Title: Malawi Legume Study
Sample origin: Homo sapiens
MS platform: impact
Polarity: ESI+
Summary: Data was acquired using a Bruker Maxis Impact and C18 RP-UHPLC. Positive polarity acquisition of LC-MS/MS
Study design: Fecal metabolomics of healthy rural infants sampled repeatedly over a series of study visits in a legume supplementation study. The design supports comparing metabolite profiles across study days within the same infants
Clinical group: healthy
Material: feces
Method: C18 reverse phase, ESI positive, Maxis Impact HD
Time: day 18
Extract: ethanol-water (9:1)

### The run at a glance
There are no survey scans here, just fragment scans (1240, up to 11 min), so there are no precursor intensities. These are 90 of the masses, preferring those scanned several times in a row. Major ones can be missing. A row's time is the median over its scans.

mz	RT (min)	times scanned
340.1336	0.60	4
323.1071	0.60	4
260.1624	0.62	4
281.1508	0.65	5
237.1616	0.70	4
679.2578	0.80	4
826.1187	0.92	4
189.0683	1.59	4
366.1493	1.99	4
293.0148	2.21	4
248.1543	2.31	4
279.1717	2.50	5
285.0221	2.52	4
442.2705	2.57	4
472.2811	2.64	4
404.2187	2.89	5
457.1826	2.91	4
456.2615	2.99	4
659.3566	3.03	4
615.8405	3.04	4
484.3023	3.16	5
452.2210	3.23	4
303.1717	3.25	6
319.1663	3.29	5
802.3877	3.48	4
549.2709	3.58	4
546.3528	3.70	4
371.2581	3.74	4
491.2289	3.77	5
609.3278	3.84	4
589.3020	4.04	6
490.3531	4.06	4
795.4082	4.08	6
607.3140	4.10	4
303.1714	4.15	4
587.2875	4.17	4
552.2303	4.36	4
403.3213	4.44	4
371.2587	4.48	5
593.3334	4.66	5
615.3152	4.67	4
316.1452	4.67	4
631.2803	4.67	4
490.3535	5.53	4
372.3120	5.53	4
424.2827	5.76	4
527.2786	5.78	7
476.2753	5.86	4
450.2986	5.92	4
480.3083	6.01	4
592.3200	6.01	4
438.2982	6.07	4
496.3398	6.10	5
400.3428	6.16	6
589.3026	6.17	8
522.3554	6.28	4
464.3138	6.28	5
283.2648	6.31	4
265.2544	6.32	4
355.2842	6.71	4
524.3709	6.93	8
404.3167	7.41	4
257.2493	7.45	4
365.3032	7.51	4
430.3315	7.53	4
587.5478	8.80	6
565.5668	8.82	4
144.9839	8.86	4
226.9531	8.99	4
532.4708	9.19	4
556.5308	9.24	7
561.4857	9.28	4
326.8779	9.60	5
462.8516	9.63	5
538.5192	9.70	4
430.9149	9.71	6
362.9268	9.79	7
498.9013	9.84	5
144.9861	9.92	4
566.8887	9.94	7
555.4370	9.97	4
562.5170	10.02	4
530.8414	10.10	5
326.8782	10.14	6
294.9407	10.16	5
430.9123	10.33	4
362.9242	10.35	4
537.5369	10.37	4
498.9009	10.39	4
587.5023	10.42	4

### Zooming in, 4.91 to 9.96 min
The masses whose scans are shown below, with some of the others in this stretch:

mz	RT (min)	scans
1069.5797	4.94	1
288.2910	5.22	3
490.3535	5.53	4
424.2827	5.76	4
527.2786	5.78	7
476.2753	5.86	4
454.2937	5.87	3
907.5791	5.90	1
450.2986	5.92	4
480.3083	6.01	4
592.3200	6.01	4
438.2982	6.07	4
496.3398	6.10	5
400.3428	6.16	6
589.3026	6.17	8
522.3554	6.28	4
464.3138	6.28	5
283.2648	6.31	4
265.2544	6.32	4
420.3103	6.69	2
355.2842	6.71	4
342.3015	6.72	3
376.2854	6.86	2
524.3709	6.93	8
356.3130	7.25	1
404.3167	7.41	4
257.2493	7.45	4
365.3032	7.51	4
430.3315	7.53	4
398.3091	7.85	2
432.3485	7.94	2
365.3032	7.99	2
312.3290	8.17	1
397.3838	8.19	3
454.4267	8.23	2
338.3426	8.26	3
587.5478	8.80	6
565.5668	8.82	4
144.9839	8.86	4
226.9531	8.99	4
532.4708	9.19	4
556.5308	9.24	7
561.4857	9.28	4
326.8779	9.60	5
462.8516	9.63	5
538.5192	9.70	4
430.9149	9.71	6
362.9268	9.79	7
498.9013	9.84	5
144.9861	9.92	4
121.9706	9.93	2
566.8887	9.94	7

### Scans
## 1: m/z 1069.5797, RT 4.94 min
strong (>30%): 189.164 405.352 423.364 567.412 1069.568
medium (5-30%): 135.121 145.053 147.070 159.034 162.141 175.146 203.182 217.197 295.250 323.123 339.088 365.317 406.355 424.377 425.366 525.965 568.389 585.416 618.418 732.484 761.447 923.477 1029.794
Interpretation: Tentative composition C51H89O23+. This scan alone may not settle the call.

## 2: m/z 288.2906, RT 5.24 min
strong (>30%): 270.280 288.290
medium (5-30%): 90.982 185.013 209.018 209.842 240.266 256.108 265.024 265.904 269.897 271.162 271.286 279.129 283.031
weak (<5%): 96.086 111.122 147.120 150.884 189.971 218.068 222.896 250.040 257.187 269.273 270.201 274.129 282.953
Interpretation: Likely formula C17H37NO2 ([M+H]+, ion C17H38NO2+).
Peaks: 270.280 C17H36NO+ (loss of H2O); 288.290 precursor

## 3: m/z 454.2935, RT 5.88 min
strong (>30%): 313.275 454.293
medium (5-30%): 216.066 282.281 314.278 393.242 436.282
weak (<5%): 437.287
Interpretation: Lipid: LPE 16:0 (C21H44NO7P, [M+H]+).
Peaks: 282.281 C18H36NO+; 313.275 C19H37O3+; 393.242 C19H38O6P+ (loss of C2H7NO); 436.282 C21H43NO6P+ (loss of H2O); 454.293 precursor

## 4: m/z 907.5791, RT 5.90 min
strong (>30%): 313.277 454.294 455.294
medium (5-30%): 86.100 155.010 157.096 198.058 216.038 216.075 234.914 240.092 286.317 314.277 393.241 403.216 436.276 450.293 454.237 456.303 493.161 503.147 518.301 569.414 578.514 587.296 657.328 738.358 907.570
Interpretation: Elutes with scan 3, and together they fit one molecule, C21H44NO7P, as [M+H]+ there and [2M+H]+ here. That would make the ion C42H89N2O14P2+.
Peaks: 157.096 C7H13N2O2+; 240.092 C8H20NO3P2+; 518.301 C22H50NO8P2+; 578.514 C36H68NO4+; 907.570 precursor

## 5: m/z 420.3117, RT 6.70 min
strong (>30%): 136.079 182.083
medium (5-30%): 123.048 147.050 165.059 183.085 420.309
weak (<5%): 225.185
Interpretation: The ion is C25H42NO4+. This scan alone may not settle the call. Much of the strong signal is not assigned to this ion.

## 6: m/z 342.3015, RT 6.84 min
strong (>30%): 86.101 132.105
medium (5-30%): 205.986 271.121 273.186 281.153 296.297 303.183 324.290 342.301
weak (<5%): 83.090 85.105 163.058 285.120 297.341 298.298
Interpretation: The ion is C20H40NO3+. Much of the strong signal is not assigned to this ion.

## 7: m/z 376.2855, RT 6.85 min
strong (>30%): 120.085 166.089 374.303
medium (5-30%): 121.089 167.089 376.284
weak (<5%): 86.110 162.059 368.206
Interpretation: The ion is C23H38NO3+. This scan alone may not settle the call. Much of the strong signal is not assigned to this ion.

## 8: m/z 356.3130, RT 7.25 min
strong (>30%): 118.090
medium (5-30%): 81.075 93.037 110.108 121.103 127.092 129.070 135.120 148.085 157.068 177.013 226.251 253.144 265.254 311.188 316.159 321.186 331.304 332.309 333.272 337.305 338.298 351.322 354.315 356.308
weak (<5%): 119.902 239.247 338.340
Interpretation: The ion is C21H42NO3+. This scan alone may not settle the call. Much of the strong signal is not assigned to this ion.

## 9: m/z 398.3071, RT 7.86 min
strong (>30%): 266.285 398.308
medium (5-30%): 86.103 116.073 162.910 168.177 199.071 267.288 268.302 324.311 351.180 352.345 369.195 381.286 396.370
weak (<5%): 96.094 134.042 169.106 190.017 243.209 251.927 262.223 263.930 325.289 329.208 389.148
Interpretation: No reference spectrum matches. Formula candidates: C26H40NO2+, score 0.10.

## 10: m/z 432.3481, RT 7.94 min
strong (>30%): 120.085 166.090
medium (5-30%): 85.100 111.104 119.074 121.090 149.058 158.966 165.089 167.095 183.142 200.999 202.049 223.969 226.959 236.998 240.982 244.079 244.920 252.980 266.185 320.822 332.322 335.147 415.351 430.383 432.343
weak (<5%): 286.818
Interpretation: The ion is C27H46NO3+. Much of the strong signal is not assigned to this ion.

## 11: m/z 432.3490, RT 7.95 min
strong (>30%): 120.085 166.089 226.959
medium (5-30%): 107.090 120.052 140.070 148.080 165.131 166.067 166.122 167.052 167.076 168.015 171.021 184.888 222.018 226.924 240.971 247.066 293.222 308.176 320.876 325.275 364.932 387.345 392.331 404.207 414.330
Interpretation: Tentative composition C27H46NO3+. Much of the strong signal is not assigned to this ion.

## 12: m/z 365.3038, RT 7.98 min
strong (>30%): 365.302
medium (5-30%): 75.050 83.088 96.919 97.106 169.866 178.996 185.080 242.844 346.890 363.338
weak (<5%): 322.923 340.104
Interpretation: Tentative composition C21H42NaO3+. This ion alone may not settle the call.

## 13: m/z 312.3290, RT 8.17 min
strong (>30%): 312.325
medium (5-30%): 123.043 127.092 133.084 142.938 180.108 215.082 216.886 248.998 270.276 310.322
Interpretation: Tentative composition C20H42NO+. This scan alone may not settle the call.

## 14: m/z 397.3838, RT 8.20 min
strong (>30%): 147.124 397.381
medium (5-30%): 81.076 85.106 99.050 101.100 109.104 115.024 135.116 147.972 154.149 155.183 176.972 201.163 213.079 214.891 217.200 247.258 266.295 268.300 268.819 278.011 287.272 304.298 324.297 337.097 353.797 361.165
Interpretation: Tentative composition C29H49+. This scan alone may not settle the call. Much of the strong signal is not assigned to this ion.

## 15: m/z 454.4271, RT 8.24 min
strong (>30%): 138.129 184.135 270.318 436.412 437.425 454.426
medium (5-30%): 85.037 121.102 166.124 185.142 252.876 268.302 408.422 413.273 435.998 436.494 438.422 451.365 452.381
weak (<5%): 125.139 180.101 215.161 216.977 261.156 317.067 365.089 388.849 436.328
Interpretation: The ion is C28H56NO3+. This scan alone may not settle the call.

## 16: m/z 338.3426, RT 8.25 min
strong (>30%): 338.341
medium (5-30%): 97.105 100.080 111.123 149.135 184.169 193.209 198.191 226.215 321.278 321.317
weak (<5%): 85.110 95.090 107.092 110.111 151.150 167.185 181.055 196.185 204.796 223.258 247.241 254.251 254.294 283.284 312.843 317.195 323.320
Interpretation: Tentative composition C22H44NO+.

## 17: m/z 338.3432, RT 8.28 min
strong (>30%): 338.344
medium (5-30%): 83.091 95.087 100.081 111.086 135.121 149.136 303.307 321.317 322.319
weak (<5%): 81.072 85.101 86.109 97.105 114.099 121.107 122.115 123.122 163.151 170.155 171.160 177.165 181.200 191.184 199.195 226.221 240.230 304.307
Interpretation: Likely the lipid FA 22:1 amide (C22H43NO, [M+H]+).

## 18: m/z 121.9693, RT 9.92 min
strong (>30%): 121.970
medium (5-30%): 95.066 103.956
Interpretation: Likely inorganic or metal-containing ion. This scan alone may not settle the call.

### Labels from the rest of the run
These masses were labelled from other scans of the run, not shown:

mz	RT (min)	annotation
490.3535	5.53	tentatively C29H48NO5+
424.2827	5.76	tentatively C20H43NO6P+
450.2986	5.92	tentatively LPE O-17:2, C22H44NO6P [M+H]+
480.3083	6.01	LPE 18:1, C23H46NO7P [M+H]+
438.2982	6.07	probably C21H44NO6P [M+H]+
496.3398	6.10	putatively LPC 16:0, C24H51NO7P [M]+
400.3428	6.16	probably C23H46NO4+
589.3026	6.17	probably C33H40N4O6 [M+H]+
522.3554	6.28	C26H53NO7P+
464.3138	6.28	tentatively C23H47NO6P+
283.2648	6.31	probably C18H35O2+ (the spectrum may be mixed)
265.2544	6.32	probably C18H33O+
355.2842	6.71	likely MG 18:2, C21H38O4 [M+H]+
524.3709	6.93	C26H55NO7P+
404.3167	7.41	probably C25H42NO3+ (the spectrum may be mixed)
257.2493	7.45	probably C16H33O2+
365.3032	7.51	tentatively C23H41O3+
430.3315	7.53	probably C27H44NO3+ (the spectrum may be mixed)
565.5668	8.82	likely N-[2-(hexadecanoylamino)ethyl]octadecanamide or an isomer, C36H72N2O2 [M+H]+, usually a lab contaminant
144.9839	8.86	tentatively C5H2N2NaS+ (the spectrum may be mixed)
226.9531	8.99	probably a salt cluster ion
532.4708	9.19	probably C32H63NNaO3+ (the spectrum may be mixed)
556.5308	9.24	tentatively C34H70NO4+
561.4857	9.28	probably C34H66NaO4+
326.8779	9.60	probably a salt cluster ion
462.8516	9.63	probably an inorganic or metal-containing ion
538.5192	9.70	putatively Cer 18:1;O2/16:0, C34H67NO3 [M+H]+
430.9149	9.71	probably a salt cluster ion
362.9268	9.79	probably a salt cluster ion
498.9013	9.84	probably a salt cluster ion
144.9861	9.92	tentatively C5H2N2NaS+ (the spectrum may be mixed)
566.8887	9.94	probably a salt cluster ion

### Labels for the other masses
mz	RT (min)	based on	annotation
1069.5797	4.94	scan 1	tentatively C51H89O23+
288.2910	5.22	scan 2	probably C17H37NO2 [M+H]+
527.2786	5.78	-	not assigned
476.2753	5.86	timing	probably [M+Na]+ of the molecule that gives 454.2937 (LPE 16:0)
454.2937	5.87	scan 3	LPE 16:0, C21H44NO7P [M+H]+
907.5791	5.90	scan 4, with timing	probably [2M+H]+ of the molecule that gives 454.2937 (LPE 16:0)
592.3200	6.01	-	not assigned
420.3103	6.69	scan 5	probably C25H42NO4+ (the spectrum may be mixed)
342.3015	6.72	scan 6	probably C20H40NO3+ (the spectrum may be mixed)
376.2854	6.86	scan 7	probably C23H38NO3+ (the spectrum may be mixed)
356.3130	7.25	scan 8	probably C21H42NO3+ (the spectrum may be mixed)
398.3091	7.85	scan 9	not assigned
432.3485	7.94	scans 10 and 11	probably C27H46NO3+ (the spectrum may be mixed)
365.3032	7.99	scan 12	tentatively C21H42NaO3+
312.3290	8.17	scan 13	tentatively C20H42NO+
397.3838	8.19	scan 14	tentatively C29H49+ (the spectrum may be mixed)
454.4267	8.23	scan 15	probably C28H56NO3+
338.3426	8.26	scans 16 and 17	likely FA 22:1 amide, C22H43NO [M+H]+, usually a lab contaminant
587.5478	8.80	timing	probably [M+Na]+ of the molecule that gives 565.5668 (likely N-[2-(hexadecanoylamino)ethyl]octadecanamide or an isomer), usually a lab contaminant
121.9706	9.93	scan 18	probably an inorganic or metal-containing ion

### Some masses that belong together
- At 5.87 min, 3 masses probably come from one molecule, LPE 16:0 (C21H44NO7P): 454.2937 [M+H]+, 476.2753 [M+Na]+ and 907.5791 [2M+H]+.
- At 8.82 min, 2 masses probably come from one molecule, likely N-[2-(hexadecanoylamino)ethyl]octadecanamide or an isomer (C36H72N2O2), usually a lab contaminant: 565.5668 [M+H]+ and 587.5478 [M+Na]+.